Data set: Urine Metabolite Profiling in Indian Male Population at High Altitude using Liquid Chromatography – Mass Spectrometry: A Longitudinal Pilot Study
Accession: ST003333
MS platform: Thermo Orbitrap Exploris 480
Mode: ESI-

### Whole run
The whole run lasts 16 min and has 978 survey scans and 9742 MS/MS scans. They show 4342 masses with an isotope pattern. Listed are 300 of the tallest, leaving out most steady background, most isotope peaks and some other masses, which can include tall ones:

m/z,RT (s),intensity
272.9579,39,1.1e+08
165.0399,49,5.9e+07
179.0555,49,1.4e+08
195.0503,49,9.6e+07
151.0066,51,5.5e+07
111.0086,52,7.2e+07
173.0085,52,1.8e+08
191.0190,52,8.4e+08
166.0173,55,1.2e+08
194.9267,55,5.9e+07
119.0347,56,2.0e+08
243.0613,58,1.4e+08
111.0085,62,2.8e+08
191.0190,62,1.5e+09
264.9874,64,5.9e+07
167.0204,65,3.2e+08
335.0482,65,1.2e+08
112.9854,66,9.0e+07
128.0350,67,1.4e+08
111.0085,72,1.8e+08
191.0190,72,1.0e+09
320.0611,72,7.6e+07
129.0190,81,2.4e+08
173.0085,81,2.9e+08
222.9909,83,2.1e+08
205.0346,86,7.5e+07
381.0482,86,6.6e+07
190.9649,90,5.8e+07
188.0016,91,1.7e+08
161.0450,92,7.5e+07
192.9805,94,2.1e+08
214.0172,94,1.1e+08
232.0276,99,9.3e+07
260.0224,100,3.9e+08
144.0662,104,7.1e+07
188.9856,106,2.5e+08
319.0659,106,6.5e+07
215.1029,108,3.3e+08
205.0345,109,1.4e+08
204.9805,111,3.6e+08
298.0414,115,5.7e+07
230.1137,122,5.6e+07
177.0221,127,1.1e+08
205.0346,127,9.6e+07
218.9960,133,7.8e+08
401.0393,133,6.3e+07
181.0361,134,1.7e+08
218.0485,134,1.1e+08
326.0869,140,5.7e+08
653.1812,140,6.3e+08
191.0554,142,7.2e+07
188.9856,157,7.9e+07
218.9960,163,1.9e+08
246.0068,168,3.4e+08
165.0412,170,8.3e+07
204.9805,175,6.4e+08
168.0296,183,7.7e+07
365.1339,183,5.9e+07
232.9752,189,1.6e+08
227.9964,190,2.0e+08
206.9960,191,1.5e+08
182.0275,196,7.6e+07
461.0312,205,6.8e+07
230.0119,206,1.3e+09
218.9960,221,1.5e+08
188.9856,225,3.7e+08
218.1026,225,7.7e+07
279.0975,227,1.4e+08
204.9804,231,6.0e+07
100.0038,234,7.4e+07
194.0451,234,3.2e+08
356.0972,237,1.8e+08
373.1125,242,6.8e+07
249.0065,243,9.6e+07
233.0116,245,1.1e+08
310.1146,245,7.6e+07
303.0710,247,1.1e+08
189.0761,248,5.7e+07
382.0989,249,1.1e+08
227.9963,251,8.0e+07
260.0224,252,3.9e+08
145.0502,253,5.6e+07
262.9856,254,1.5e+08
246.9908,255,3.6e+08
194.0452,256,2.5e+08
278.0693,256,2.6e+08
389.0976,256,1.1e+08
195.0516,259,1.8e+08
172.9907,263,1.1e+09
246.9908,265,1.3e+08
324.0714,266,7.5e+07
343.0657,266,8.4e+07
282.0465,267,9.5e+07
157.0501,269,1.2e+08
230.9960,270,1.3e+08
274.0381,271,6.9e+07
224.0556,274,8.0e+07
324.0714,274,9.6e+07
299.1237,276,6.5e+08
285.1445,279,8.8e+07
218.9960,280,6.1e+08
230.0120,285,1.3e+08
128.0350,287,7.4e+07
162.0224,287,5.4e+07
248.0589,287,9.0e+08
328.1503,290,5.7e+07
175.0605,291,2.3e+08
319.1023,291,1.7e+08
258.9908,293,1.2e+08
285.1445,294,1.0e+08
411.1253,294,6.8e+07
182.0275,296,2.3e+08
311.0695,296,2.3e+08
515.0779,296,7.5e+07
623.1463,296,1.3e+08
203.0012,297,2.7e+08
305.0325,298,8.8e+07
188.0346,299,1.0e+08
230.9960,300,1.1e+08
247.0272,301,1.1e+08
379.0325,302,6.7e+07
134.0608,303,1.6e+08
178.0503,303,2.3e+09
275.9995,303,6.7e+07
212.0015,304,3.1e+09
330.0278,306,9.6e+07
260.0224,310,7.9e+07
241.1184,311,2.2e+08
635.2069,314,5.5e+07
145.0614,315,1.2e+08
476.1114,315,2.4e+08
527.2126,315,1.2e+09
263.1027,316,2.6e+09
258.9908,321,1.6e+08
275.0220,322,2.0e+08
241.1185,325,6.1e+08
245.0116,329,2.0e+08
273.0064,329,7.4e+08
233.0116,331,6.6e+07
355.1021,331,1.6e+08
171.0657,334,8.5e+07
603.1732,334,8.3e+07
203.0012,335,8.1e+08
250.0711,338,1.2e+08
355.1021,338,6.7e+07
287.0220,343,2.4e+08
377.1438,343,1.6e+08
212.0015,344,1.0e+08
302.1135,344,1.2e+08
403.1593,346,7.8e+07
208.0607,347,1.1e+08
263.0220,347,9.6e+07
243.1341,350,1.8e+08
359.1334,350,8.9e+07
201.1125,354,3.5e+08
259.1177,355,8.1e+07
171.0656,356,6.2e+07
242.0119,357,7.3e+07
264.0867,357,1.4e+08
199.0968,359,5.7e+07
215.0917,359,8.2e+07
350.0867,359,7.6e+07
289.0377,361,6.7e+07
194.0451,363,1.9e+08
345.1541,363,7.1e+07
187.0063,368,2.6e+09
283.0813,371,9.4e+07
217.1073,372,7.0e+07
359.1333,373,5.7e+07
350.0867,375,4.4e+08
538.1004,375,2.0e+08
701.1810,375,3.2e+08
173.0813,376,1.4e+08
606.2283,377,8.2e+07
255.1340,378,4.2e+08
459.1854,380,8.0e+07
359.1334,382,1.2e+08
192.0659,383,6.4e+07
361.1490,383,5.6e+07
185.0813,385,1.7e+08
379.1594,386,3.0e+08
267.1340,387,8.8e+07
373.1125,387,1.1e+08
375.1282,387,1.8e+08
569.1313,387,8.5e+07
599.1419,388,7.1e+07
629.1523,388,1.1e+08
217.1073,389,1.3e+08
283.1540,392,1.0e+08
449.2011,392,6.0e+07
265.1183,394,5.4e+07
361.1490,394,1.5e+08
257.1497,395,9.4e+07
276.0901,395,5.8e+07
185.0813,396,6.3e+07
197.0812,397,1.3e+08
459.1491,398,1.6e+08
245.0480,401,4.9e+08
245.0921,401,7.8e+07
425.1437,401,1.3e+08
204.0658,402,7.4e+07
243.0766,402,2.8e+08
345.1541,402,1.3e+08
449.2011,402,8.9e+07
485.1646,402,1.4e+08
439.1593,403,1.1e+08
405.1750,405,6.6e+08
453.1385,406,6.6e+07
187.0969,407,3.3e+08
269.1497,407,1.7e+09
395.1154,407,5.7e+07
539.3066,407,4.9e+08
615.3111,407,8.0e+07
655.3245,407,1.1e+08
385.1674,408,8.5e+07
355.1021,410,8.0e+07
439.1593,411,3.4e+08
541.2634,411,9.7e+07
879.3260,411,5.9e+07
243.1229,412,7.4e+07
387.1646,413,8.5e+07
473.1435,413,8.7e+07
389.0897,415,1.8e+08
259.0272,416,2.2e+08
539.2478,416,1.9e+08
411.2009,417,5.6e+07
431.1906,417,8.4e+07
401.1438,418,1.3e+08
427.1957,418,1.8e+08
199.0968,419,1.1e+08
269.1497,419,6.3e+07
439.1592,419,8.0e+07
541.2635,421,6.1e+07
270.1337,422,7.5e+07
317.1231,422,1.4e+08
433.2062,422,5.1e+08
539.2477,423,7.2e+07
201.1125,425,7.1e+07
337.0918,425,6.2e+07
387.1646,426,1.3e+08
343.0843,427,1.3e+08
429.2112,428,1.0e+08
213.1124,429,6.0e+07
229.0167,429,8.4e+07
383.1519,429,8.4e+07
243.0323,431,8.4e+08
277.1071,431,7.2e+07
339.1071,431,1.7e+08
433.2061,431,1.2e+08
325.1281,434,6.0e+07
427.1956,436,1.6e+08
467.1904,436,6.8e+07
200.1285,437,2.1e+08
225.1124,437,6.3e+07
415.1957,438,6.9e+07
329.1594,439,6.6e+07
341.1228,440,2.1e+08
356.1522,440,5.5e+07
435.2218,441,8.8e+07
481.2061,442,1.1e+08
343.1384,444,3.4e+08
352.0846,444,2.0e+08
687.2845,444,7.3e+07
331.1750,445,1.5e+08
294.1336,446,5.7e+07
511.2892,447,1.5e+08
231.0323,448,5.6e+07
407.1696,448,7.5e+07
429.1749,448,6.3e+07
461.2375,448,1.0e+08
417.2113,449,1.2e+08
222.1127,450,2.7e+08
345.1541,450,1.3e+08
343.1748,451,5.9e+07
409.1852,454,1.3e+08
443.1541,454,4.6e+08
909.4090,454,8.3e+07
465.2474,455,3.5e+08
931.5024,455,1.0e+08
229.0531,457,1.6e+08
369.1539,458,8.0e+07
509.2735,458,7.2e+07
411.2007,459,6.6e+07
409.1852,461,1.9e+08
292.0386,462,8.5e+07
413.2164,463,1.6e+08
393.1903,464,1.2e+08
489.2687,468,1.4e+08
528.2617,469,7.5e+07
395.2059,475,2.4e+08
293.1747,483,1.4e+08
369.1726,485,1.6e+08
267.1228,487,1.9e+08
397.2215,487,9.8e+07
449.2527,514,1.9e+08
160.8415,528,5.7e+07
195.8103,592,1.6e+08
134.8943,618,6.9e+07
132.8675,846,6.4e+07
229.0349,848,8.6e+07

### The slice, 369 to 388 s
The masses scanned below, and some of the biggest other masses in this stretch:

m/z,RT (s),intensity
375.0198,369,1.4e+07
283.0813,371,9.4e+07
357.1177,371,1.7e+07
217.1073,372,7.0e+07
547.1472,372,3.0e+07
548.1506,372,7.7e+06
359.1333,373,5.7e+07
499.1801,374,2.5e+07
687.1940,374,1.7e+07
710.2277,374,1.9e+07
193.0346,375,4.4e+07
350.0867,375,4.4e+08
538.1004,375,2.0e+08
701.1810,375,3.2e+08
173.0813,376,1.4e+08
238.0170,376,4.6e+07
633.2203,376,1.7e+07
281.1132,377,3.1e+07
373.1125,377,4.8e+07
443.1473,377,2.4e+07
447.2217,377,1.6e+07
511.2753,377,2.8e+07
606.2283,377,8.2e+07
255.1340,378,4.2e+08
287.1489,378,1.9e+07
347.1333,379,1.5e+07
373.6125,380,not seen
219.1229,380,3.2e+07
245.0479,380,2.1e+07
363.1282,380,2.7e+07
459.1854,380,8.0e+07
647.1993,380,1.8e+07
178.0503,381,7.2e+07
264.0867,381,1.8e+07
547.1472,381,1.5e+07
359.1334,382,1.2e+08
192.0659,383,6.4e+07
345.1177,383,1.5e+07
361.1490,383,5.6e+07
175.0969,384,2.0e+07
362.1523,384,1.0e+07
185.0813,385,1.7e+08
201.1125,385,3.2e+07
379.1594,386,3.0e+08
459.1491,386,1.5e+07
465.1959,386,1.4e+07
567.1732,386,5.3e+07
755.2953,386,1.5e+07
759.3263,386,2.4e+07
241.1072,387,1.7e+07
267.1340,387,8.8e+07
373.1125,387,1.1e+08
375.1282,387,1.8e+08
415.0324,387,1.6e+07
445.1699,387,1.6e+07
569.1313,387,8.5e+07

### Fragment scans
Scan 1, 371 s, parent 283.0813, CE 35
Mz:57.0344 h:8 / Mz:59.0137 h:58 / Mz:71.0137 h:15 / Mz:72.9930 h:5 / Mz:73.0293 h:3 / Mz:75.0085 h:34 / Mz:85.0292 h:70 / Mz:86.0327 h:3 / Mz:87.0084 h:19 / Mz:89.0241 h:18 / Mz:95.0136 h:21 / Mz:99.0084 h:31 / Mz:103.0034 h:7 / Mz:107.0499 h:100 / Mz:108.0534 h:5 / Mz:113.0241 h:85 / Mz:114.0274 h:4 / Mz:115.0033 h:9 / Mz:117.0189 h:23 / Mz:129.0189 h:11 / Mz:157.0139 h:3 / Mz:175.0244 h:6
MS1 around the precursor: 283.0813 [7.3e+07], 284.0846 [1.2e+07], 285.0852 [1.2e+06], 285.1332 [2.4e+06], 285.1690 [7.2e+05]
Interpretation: Level 2: P-cresol glucuronide | C13H16O7 | [M-H]- | O1C(Oc2ccc(C)cc2)C(O)C(O)C(O)C1C(=O)O Regioisomers cannot be ruled out by MS2. Compound class: Organic oxygen compounds > Organooxygen compounds.
Fragment ions: 57.0344 C3H5O-; 59.0137 C2H3O2-; 71.0137 C3H3O2-; 72.9930 C2HO3-; 73.0293 C3H5O2-; 75.0085 C2H3O3-; 85.0292 C4H5O2-; 87.0084 C3H3O3-; 89.0241 C3H5O3-; 95.0136 C5H3O2-; 99.0084 C4H3O3-; 103.0034 C3H3O4-; 107.0499 C7H7O-; 113.0241 C5H5O3-; 115.0033 C4H3O4-; 117.0189 C4H5O4-; 129.0189 C5H5O4-; 157.0139 C6H5O5-; 175.0244 C6H7O6-

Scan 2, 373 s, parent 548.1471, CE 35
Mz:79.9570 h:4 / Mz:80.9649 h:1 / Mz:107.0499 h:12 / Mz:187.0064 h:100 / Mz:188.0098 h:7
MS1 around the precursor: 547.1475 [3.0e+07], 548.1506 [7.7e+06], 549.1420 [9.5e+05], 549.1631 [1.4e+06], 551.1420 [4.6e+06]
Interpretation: Ranked ion formulas (unconfirmed): C28H26N3O7S- 0.27. Fragments with one fitting formula: 107.0499 C7H7O-.

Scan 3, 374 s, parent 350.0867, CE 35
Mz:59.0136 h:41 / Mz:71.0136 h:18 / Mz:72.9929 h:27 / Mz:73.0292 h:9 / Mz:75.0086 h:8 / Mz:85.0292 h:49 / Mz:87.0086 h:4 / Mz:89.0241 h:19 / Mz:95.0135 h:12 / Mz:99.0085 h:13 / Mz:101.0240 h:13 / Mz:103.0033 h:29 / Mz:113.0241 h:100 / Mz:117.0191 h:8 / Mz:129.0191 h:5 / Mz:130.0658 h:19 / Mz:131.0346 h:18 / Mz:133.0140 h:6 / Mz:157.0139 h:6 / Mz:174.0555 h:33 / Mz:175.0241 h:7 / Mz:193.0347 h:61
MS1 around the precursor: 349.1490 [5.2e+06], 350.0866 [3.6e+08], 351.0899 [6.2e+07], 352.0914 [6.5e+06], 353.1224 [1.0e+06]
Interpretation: C16H16NO8-; most likely C16H17NO8 as [M-H]-. No structure assigned. Confidence 1.00.
Structure candidates for C16H17NO8 [M-H]-, most likely first: Indolylacetylglucuronide, O=C(Cc1c[nH]c2ccccc12)OC1OC(C(=O)O)C(O)C(O)C1O 14%; something else 86%
Fragment ions: 59.0136 C2H3O2-; 71.0136 C3H3O2-; 72.9929 C2HO3-; 73.0292 C3H5O2-; 75.0086 C2H3O3-; 85.0292 C4H5O2-; 87.0086 C3H3O3-; 89.0241 C3H5O3-; 95.0135 C5H3O2-; 99.0085 C4H3O3-; 101.0240 C4H5O3-; 103.0033 C3H3O4-; 113.0241 C5H5O3-; 117.0191 C4H5O4-; 129.0191 C5H5O4-; 130.0658 C9H8N-; 131.0346 C5H7O4-; 133.0140 C4H5O5-; 157.0139 C6H5O5-; 174.0555 C10H8NO2-; 175.0241 C6H7O6-; 193.0347 C6H9O7-

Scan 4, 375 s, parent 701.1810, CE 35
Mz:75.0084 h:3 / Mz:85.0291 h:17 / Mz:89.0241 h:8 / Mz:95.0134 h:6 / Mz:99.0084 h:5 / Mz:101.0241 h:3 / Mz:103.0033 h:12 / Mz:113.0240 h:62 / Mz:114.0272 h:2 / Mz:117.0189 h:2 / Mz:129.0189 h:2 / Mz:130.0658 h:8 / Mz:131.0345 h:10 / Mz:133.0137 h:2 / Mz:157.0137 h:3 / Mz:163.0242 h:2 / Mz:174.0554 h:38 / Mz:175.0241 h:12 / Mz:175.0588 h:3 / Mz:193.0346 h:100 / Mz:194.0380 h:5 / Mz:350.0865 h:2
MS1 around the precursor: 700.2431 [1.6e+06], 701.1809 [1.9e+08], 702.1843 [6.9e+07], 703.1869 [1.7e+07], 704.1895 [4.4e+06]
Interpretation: Appears at about the same time as scan 3, and the two masses fit one molecule, C16H17NO8, as [M-H]- there and [2M-H]- here. The ion is then C32H33N2O16-.
Structure candidates for C16H17NO8 [2M-H]-, most likely first: Indolylacetylglucuronide, O=C(Cc1c[nH]c2ccccc12)OC1OC(C(=O)O)C(O)C(O)C1O 19%; O=C(O)C1OC(OC2C(=NO)C=Cc3ccccc32)C(O)C(O)C1O 8%; O=C(Cc1cc2ccccc2[nH]1)OC1OC(C(=O)O)C(O)C(O)C1O (in silico) 4%; something else 69%
Fragment ions: 85.0291 C4H5O2-; 89.0241 C3H5O3-; 95.0134 C5H3O2-; 99.0084 C4H3O3-; 103.0033 C3H3O4-; 113.0240 C5H5O3-; 130.0658 C9H8N-; 131.0345 C5H7O4-; 174.0554 C10H8NO2-; 175.0241 C6H7O6-; 193.0346 C6H9O7-

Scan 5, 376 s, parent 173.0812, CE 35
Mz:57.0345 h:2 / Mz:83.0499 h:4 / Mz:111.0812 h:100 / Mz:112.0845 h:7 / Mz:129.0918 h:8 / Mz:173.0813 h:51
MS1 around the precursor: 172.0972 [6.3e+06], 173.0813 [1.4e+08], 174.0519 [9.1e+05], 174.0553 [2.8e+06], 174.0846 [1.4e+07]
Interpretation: Putatively Suberic acid (C8H14O4, [M-H]-): O=C(O)CCCCCCC(=O)O. Class: Lipids and lipid-like molecules > Fatty Acyls.
Fragment ions: 57.0345 C3H5O-; 83.0499 C5H7O- (C3H6O3 lost); 111.0812 C7H11O- (CH2O3 lost); 129.0918 C7H13O2- (CO2 lost); 173.0813 C8H13O4- (precursor)

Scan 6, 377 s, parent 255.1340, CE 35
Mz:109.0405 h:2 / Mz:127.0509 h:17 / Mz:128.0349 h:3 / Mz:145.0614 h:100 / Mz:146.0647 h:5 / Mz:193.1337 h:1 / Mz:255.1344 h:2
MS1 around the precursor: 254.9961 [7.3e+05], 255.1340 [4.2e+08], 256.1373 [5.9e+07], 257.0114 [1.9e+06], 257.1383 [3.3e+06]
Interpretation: Composition C12H19N2O4-; not identified further. Confidence 1.00. Class: Carboxylic acids and derivatives.
Fragment ions: 127.0509 C5H7N2O2-; 145.0614 C5H9N2O3-; 255.1344 C12H19N2O4- (precursor)

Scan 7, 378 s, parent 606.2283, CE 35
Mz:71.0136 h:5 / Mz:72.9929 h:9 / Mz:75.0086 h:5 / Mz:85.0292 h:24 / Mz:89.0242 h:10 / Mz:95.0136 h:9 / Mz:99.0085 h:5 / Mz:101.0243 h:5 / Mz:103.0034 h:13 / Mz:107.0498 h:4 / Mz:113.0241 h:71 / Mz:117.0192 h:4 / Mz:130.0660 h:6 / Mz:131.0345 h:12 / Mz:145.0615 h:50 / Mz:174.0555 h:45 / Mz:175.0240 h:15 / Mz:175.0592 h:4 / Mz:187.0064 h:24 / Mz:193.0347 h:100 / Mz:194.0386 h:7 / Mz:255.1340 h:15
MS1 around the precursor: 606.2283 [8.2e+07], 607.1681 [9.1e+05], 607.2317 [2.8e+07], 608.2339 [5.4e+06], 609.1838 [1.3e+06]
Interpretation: Tentative composition C28H36N3O12-. Confidence 0.59.
Fragment ions: 71.0136 C3H3O2-; 72.9929 C2HO3-; 75.0086 C2H3O3-; 85.0292 C4H5O2-; 89.0242 C3H5O3-; 95.0136 C5H3O2-; 99.0085 C4H3O3-; 101.0243 C4H5O3-; 103.0034 C3H3O4-; 113.0241 C5H5O3-; 130.0660 C9H8N-; 131.0345 C5H7O4-; 145.0615 C5H9N2O3-; 174.0555 C10H8NO2-; 175.0240 C6H7O6-; 193.0347 C6H9O7-; 255.1340 C12H19N2O4-

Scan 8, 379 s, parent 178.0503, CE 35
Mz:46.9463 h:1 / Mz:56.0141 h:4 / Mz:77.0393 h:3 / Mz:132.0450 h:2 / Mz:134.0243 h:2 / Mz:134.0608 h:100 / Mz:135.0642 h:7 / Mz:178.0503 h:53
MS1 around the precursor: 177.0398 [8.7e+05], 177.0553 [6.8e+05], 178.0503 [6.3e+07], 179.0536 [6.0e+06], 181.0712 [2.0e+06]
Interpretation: Composition C9H8NO3-; not identified further. Confidence 1.00.
Fragment ions: 56.0141 C2H2NO-; 134.0608 C8H8NO- (CO2 lost); 178.0503 C9H8NO3- (precursor)

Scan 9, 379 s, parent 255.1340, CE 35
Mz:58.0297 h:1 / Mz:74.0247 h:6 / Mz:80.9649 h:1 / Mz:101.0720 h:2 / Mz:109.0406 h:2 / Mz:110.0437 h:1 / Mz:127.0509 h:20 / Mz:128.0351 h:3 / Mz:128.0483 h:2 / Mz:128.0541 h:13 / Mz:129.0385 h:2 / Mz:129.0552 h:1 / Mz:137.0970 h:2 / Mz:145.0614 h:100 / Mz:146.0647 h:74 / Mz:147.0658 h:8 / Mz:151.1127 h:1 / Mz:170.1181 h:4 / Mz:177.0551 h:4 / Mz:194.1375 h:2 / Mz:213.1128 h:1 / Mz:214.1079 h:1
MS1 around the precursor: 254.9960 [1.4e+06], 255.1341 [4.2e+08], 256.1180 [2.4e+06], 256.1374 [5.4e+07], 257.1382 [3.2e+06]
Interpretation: C12H19N2O4-; most likely C12H20N2O4 as [M-H]-. No structure assigned. Confidence 0.98.
Structure candidates for C12H20N2O4 [M-H]-, most likely first: 5-amino-2-(hept-2-enoylamino)-5-oxopentanoic acid, CCCCC=CC(=O)NC(CCC(N)=O)C(=O)O (in silico) 11%; N(2)-[(2E)-3-methylhex-2-enoyl]-glutamine, CCCC(C)=CC(=O)NC(CCC(N)=O)C(=O)O 7%; something else 82%
Fragment ions: 74.0247 C2H4NO2-; 127.0509 C5H7N2O2-; 145.0614 C5H9N2O3-; 170.1181 C9H16NO2- (C3H3NO2 lost); 177.0551 C10H9O3-

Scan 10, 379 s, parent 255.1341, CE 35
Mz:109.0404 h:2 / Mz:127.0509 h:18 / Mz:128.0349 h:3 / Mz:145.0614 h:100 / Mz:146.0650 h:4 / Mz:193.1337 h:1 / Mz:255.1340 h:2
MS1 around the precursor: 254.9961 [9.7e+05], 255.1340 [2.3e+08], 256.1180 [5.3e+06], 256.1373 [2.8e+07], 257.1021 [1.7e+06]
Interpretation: Composition C12H19N2O4-; not identified further. Confidence 1.00.
Fragment ions: 127.0509 C5H7N2O2-; 145.0614 C5H9N2O3-; 255.1340 C12H19N2O4- (precursor)

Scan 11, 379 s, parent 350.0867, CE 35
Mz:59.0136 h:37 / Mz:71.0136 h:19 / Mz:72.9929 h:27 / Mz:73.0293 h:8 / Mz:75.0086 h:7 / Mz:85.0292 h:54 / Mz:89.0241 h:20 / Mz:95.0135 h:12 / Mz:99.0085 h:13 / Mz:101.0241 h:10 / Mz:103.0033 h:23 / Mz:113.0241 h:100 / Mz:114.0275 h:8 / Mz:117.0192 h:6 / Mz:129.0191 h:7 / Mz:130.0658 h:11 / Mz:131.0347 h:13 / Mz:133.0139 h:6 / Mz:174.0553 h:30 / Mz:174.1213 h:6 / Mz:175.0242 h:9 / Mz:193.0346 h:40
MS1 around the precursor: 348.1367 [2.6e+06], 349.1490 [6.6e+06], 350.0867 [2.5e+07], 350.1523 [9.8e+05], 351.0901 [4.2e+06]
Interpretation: C16H16NO8-; most likely C16H17NO8 as [M-H]-. No structure assigned. Confidence 1.00.
Structure candidates for C16H17NO8 [M-H]-, most likely first: Indolylacetylglucuronide, O=C(Cc1c[nH]c2ccccc12)OC1OC(C(=O)O)C(O)C(O)C1O 14%; something else 86%
Fragment ions: 59.0136 C2H3O2-; 71.0136 C3H3O2-; 72.9929 C2HO3-; 73.0293 C3H5O2-; 75.0086 C2H3O3-; 85.0292 C4H5O2-; 89.0241 C3H5O3-; 95.0135 C5H3O2-; 99.0085 C4H3O3-; 101.0241 C4H5O3-; 103.0033 C3H3O4-; 113.0241 C5H5O3-; 117.0192 C4H5O4-; 129.0191 C5H5O4-; 130.0658 C9H8N-; 131.0347 C5H7O4-; 133.0139 C4H5O5-; 174.0553 C10H8NO2-; 175.0242 C6H7O6-; 193.0346 C6H9O7-

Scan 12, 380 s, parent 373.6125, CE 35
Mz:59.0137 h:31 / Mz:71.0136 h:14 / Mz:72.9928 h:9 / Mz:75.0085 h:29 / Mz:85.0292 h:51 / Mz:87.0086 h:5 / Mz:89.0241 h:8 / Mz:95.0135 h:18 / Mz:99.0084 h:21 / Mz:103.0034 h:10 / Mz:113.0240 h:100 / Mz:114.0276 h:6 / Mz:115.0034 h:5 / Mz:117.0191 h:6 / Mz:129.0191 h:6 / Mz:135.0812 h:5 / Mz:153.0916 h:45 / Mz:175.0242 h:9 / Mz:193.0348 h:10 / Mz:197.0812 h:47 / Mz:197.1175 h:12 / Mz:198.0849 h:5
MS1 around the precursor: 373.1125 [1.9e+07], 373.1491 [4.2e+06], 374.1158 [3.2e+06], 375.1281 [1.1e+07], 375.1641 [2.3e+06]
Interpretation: Fragments with one fitting formula: 153.0916 C9H13O2-, 129.0191 C5H5O4-, 117.0191 C4H5O4-, 113.0240 C5H5O3-, 103.0034 C3H3O4-, 99.0084 C4H3O3-, 95.0135 C5H3O2-, 89.0241 C3H5O3-, 85.0292 C4H5O2-, 75.0085 C2H3O3-, 72.9928 C2HO3-, 71.0136 C3H3O2-, 59.0137 C2H3O2-. Possible markers: 113.0240 (hexuronic acid or hexose fragment).

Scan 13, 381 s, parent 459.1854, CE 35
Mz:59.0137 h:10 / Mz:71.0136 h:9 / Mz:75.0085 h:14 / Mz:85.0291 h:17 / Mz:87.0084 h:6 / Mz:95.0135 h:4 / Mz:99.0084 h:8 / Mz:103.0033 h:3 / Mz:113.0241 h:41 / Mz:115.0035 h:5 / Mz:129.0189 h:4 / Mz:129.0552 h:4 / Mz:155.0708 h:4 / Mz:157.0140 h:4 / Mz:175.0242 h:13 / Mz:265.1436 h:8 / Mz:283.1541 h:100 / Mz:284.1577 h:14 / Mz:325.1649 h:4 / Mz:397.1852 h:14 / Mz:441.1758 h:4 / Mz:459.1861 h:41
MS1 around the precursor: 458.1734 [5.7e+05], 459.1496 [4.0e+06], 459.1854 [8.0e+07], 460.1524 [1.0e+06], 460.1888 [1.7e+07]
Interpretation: C21H31O11-; most likely C21H32O11 as [M-H]-. No structure assigned. Confidence 0.98.
Fragment ions: 59.0137 C2H3O2-; 71.0136 C3H3O2-; 75.0085 C2H3O3-; 85.0291 C4H5O2-; 87.0084 C3H3O3-; 99.0084 C4H3O3-; 113.0241 C5H5O3-; 115.0035 C4H3O4-; 129.0189 C5H5O4-; 175.0242 C6H7O6-; 265.1436 C15H21O4-; 283.1541 C15H23O5-; 397.1852 C20H29O8- (CH2O3 lost); 441.1758 C21H29O10- (H2O lost); 459.1861 C21H31O11- (precursor)

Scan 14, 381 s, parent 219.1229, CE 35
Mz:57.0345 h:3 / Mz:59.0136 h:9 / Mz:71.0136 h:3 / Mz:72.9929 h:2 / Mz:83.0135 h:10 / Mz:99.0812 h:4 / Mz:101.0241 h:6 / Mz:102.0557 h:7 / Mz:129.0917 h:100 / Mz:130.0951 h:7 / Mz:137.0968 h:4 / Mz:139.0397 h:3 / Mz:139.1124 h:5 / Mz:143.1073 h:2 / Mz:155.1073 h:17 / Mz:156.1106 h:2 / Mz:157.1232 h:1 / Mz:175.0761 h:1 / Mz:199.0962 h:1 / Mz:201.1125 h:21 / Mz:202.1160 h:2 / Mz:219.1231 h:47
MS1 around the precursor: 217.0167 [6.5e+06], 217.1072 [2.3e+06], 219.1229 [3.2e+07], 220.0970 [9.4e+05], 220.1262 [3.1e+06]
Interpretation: C10H19O5-; most likely C10H20O5 as [M-H]-. No structure assigned. Confidence 0.98.
Structure candidates for C10H20O5 [M-H]-, most likely first: CCCCCC(O)C(O)CC(O)C(=O)O (in silico) 13%; 1,2,3,5-tetrahydroxydecan-4-one, CCCCCC(O)C(=O)C(O)C(O)CO 5%; something else 82%
Fragment ions: 59.0136 C2H3O2-; 83.0135 C4H3O2-; 101.0241 C4H5O3-; 129.0917 C7H13O2- (C3H6O3 lost); 137.0968 C9H13O-; 139.1124 C9H15O- (CH4O4 lost); 155.1073 C9H15O2- (CH2O2 + H2O lost); 201.1125 C10H17O4- (H2O lost); 219.1231 C10H19O5- (precursor)

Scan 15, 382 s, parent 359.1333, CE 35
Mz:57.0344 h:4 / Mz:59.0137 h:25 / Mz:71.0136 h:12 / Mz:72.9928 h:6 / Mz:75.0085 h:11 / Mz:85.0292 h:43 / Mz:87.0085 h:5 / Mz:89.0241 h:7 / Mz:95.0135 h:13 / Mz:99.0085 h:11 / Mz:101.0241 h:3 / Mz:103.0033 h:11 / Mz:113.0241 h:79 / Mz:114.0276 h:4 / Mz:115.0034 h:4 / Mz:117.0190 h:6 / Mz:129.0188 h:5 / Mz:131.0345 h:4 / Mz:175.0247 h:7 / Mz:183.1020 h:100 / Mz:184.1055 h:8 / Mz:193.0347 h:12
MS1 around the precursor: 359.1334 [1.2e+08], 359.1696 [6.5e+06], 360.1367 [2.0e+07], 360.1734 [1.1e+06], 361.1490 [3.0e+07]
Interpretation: C16H23O9-; most likely C16H24O9 as [M-H]-. No structure assigned. Confidence 0.98.
Structure candidates for C16H24O9 [M-H]-, most likely first: CC(=CC1C(C(=O)OC2OC(C(=O)O)C(O)C(O)C2O)C1(C)C)CO 12%; something else 88%
Fragment ions: 57.0344 C3H5O-; 59.0137 C2H3O2-; 71.0136 C3H3O2-; 72.9928 C2HO3-; 75.0085 C2H3O3-; 85.0292 C4H5O2-; 87.0085 C3H3O3-; 89.0241 C3H5O3-; 95.0135 C5H3O2-; 99.0085 C4H3O3-; 103.0033 C3H3O4-; 113.0241 C5H5O3-; 117.0190 C4H5O4-; 129.0188 C5H5O4-; 175.0247 C6H7O6-; 183.1020 C10H15O3-; 193.0347 C6H9O7-

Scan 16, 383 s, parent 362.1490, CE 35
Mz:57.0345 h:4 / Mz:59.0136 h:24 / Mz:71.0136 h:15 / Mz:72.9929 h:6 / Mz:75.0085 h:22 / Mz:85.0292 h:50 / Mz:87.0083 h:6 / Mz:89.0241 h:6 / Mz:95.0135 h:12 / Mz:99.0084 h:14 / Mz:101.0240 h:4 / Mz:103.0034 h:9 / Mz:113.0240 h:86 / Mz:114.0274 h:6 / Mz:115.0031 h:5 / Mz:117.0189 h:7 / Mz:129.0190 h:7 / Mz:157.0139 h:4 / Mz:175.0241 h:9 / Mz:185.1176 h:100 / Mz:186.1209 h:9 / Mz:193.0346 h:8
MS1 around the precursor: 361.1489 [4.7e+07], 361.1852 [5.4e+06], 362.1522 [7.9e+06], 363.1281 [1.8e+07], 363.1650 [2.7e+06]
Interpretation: Ranked ion formulas (unconfirmed): C12H30NO7P2- 0.89. Assuming C12H30NO7P2-: peaks explained: 185.1176 C10H17O3-, 129.0190 C5H5O4-, 117.0189 C4H5O4-, 115.0031 C4H3O4-, 113.0240 C5H5O3-, 103.0034 C3H3O4-, 101.0240 C4H5O3-, 99.0084 C4H3O3-, 95.0135 C5H3O2-, 89.0241 C3H5O3-, 87.0083 C3H3O3-, 85.0292 C4H5O2-, 75.0085 C2H3O3-, 72.9929 C2HO3-, 71.0136 C3H3O2-, 59.0136 C2H3O2-.

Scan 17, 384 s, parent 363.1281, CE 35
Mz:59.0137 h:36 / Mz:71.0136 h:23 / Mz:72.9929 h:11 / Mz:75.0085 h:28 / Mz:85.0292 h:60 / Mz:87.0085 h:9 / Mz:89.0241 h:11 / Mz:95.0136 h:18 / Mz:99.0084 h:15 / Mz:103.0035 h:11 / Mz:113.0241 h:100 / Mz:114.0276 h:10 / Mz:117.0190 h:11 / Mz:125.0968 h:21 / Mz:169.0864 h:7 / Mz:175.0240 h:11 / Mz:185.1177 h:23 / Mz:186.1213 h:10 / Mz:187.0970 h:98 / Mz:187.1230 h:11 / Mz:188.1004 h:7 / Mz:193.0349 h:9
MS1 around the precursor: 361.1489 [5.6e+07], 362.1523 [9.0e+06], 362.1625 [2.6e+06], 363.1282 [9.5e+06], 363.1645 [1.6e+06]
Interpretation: C15H23O10-; most likely C15H24O10 as [M-H]-. No structure assigned. Confidence 0.99.
Fragment ions: 59.0137 C2H3O2-; 71.0136 C3H3O2-; 72.9929 C2HO3-; 75.0085 C2H3O3-; 85.0292 C4H5O2-; 87.0085 C3H3O3-; 89.0241 C3H5O3-; 95.0136 C5H3O2-; 99.0084 C4H3O3-; 103.0035 C3H3O4-; 113.0241 C5H5O3-; 117.0190 C4H5O4-; 125.0968 C8H13O-; 169.0864 C9H13O3-; 175.0240 C6H7O6-; 185.1177 C10H17O3-; 187.0970 C9H15O4-; 193.0349 C6H9O7-

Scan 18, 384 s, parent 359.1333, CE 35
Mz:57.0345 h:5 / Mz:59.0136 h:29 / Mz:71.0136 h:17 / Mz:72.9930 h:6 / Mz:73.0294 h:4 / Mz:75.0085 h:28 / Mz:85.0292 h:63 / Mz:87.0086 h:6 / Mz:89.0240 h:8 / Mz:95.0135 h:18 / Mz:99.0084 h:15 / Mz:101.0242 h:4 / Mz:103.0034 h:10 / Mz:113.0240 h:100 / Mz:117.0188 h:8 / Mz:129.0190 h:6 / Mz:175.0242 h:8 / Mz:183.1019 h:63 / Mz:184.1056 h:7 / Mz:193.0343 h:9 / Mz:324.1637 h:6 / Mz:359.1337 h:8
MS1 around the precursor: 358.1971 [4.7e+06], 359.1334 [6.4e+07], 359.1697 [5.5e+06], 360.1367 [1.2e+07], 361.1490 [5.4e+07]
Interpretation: C16H23O9-; most likely C16H24O9 as [M-H]-. No structure assigned. Confidence 0.98.
Structure candidates for C16H24O9 [M-H]-, most likely first: CC(=CC1C(C(=O)OC2OC(C(=O)O)C(O)C(O)C2O)C1(C)C)CO 12%; something else 88%
Fragment ions: 57.0345 C3H5O-; 59.0136 C2H3O2-; 71.0136 C3H3O2-; 72.9930 C2HO3-; 75.0085 C2H3O3-; 85.0292 C4H5O2-; 87.0086 C3H3O3-; 89.0240 C3H5O3-; 95.0135 C5H3O2-; 99.0084 C4H3O3-; 103.0034 C3H3O4-; 113.0240 C5H5O3-; 117.0188 C4H5O4-; 129.0190 C5H5O4-; 175.0242 C6H7O6-; 183.1019 C10H15O3-; 193.0343 C6H9O7-; 359.1337 C16H23O9- (precursor)

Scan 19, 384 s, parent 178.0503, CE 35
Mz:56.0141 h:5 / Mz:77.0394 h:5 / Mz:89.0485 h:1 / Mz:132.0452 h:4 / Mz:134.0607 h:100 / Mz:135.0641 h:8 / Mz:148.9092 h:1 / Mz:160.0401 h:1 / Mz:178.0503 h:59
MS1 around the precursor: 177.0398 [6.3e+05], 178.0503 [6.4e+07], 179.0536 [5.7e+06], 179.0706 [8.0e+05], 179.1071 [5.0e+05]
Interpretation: Composition C9H8NO3-; not identified further. Confidence 1.00.
Fragment ions: 56.0141 C2H2NO-; 77.0394 C6H5-; 134.0607 C8H8NO- (CO2 lost); 178.0503 C9H8NO3- (precursor)

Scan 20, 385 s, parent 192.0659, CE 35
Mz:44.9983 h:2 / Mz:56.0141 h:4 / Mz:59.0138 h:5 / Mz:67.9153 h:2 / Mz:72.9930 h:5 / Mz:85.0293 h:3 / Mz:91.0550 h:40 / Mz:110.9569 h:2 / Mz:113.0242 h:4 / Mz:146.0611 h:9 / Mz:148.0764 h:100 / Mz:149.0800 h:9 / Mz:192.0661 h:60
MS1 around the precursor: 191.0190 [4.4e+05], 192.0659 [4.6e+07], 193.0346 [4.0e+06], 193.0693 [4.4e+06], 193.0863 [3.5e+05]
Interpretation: Composition C10H10NO3-; not identified further. Confidence 1.00.
Fragment ions: 56.0141 C2H2NO-; 59.0138 C2H3O2-; 72.9930 C2HO3-; 91.0550 C7H7-; 146.0611 C9H8NO- (CH2O2 lost); 148.0764 C9H10NO- (CO2 lost); 192.0661 C10H10NO3- (precursor)

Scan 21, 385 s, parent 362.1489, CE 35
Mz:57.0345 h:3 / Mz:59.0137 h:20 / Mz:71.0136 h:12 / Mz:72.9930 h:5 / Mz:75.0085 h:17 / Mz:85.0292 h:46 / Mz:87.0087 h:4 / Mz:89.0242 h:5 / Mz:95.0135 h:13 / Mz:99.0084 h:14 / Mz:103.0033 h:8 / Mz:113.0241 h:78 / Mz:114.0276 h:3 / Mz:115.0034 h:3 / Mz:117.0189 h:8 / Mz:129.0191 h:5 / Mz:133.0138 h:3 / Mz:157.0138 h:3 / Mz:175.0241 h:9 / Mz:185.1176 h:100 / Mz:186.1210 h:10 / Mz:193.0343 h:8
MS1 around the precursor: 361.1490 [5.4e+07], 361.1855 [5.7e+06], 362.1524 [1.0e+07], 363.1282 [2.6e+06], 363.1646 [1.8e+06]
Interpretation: Formula only (level 4): ion C12H30NO7P2-; adduct uncertain.
Fragment ions: 59.0137 C2H3O2-; 71.0136 C3H3O2-; 72.9930 C2HO3-; 75.0085 C2H3O3-; 85.0292 C4H5O2-; 87.0087 C3H3O3-; 89.0242 C3H5O3-; 95.0135 C5H3O2-; 99.0084 C4H3O3-; 103.0033 C3H3O4-; 113.0241 C5H5O3-; 117.0189 C4H5O4-; 129.0191 C5H5O4-; 185.1176 C10H17O3-

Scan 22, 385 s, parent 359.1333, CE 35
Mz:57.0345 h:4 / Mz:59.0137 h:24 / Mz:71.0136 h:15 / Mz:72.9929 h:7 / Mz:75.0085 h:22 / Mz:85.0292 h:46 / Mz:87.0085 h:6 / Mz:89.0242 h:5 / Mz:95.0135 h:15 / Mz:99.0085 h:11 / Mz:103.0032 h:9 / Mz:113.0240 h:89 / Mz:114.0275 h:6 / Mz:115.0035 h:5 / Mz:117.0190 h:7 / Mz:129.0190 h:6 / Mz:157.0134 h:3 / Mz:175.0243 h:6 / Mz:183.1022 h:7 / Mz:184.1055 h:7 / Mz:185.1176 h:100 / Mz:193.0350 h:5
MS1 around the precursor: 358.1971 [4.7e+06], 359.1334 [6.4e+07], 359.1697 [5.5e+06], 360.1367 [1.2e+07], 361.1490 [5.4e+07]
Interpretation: C16H23O9-; most likely C16H24O9 as [M-H]-. No structure assigned. Confidence 0.94.
Structure candidates for C16H24O9 [M-H]-, most likely first: CC(=CC1C(C(=O)OC2OC(C(=O)O)C(O)C(O)C2O)C1(C)C)CO 12%; something else 88%
Fragment ions: 59.0137 C2H3O2-; 71.0136 C3H3O2-; 72.9929 C2HO3-; 75.0085 C2H3O3-; 85.0292 C4H5O2-; 87.0085 C3H3O3-; 89.0242 C3H5O3-; 95.0135 C5H3O2-; 99.0085 C4H3O3-; 103.0032 C3H3O4-; 113.0240 C5H5O3-; 115.0035 C4H3O4-; 117.0190 C4H5O4-; 129.0190 C5H5O4-; 175.0243 C6H7O6-; 183.1022 C10H15O3-; 185.1176 C10H17O3-; 193.0350 C6H9O7-

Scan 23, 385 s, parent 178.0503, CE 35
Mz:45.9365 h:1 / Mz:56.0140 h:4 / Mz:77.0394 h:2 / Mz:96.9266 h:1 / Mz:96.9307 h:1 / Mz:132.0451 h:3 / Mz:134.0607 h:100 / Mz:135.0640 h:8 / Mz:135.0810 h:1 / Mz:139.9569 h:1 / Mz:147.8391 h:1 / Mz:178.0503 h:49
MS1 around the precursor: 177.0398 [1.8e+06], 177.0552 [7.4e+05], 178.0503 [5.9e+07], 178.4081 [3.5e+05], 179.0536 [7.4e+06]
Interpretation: Composition C9H8NO3-; not identified further. Confidence 1.00.
Fragment ions: 134.0607 C8H8NO- (CO2 lost); 178.0503 C9H8NO3- (precursor)

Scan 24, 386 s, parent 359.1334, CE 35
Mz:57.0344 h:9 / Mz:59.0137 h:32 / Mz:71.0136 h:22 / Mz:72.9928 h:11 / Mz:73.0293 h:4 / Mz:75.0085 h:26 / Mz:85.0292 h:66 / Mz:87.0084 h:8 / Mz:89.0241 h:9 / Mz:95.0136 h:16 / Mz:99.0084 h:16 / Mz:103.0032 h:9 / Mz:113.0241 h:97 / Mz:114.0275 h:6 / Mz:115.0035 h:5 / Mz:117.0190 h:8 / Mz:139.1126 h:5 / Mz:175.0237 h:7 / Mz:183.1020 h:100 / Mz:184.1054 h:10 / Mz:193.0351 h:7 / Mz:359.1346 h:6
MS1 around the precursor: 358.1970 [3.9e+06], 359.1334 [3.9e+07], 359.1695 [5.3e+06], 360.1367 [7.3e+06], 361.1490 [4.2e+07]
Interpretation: C16H23O9-; most likely C16H24O9 as [M-H]-. No structure assigned. Confidence 0.98.
Structure candidates for C16H24O9 [M-H]-, most likely first: CC(=CC1C(C(=O)OC2OC(C(=O)O)C(O)C(O)C2O)C1(C)C)CO 12%; something else 88%
Fragment ions: 57.0344 C3H5O-; 59.0137 C2H3O2-; 71.0136 C3H3O2-; 72.9928 C2HO3-; 73.0293 C3H5O2-; 75.0085 C2H3O3-; 85.0292 C4H5O2-; 87.0084 C3H3O3-; 89.0241 C3H5O3-; 95.0136 C5H3O2-; 99.0084 C4H3O3-; 103.0032 C3H3O4-; 113.0241 C5H5O3-; 115.0035 C4H3O4-; 117.0190 C4H5O4-; 139.1126 C9H15O-; 175.0237 C6H7O6-; 183.1020 C10H15O3-; 193.0351 C6H9O7-; 359.1346 C16H23O9- (precursor)

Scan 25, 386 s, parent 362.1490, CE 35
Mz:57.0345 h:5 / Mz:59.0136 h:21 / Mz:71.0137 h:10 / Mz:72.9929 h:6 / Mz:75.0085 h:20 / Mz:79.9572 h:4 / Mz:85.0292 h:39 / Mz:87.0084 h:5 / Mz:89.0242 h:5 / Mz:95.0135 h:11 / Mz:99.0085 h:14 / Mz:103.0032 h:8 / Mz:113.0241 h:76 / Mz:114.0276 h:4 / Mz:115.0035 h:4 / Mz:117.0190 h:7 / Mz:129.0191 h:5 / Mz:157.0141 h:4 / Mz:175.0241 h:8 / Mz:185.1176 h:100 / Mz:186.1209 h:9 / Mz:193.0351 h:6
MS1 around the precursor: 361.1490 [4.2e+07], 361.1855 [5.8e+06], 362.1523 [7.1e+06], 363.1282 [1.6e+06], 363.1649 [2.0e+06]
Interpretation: Formula only (level 4): ion C12H30NO7P2-; adduct uncertain.
Fragment ions: 57.0345 C3H5O-; 59.0136 C2H3O2-; 71.0137 C3H3O2-; 72.9929 C2HO3-; 75.0085 C2H3O3-; 85.0292 C4H5O2-; 87.0084 C3H3O3-; 89.0242 C3H5O3-; 95.0135 C5H3O2-; 99.0085 C4H3O3-; 103.0032 C3H3O4-; 113.0241 C5H5O3-; 117.0190 C4H5O4-; 129.0191 C5H5O4-; 185.1176 C10H17O3-

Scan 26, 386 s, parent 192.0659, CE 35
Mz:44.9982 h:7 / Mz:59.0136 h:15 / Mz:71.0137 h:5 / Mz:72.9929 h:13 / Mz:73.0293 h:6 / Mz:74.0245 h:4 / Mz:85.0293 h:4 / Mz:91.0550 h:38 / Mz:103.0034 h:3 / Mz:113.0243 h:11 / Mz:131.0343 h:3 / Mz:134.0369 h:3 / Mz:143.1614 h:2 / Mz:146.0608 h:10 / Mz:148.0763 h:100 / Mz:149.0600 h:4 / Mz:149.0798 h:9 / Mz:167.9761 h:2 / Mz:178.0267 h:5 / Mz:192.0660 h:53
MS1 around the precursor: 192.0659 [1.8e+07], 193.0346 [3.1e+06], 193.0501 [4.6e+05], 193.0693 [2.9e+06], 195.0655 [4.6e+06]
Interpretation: Composition C10H10NO3-; not identified further. Confidence 1.00.
Fragment ions: 44.9982 CHO2-; 59.0136 C2H3O2-; 71.0137 C3H3O2-; 72.9929 C2HO3-; 73.0293 C3H5O2-; 85.0293 C4H5O2-; 91.0550 C7H7-; 113.0243 C5H5O3- (C5H5N lost); 146.0608 C9H8NO- (CH2O2 lost); 148.0763 C9H10NO- (CO2 lost); 192.0660 C10H10NO3- (precursor)

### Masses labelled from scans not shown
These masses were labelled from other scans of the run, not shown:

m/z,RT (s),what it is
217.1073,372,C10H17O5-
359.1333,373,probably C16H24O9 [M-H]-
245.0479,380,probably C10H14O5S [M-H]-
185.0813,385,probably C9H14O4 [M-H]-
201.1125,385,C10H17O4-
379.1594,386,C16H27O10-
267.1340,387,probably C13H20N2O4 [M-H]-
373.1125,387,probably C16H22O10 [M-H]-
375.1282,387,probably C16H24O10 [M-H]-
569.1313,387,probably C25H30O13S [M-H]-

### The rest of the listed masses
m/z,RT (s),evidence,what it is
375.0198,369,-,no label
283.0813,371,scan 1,"putatively P-cresol glucuronide or an isomer, C13H16O7 [M-H]-"
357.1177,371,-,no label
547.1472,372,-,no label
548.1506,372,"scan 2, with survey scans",probably an isotope peak of 547.1472
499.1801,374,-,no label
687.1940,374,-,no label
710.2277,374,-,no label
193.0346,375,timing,probably an in-source fragment of the molecule that gives 350.0867 (C16H17NO8)
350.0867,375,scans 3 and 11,probably C16H17NO8 [M-H]-
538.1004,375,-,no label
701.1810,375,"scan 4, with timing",probably [2M-H]- of the molecule that gives 350.0867 (C16H17NO8)
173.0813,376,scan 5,"putatively Suberic acid, C8H14O4 [M-H]-"
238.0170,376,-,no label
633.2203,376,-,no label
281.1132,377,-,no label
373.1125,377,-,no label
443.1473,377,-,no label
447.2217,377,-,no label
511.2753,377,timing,probably [2M-H]- of the molecule that gives 255.1340 (C12H20N2O4)
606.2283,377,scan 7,tentatively C28H36N3O12-
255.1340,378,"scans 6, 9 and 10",probably C12H20N2O4 [M-H]-
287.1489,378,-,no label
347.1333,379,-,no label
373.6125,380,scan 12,no label
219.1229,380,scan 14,probably C10H20O5 [M-H]-
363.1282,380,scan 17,probably C15H24O10 [M-H]-
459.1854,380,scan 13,probably C21H32O11 [M-H]-
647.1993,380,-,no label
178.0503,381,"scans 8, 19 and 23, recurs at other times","C9H8NO3- (perhaps background, or a peak's tail)"
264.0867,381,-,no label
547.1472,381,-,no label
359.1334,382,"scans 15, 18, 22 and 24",probably C16H24O9 [M-H]-
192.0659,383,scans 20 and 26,C10H10NO3-
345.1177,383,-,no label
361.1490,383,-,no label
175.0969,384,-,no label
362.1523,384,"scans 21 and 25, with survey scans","probably an isotope peak of 361.1490, and not the ion that its scan alone suggests"
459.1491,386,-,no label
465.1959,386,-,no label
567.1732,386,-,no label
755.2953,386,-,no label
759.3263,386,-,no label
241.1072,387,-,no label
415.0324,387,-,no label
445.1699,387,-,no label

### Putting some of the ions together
- At 375 s, 3 masses probably come from one molecule, C16H17NO8: 350.0867 [M-H]-, 701.1810 [2M-H]- and 193.0346 fragment.
- At 378 s, 2 masses probably come from one molecule, C12H20N2O4: 255.1340 [M-H]- and 511.2753 [2M-H]-.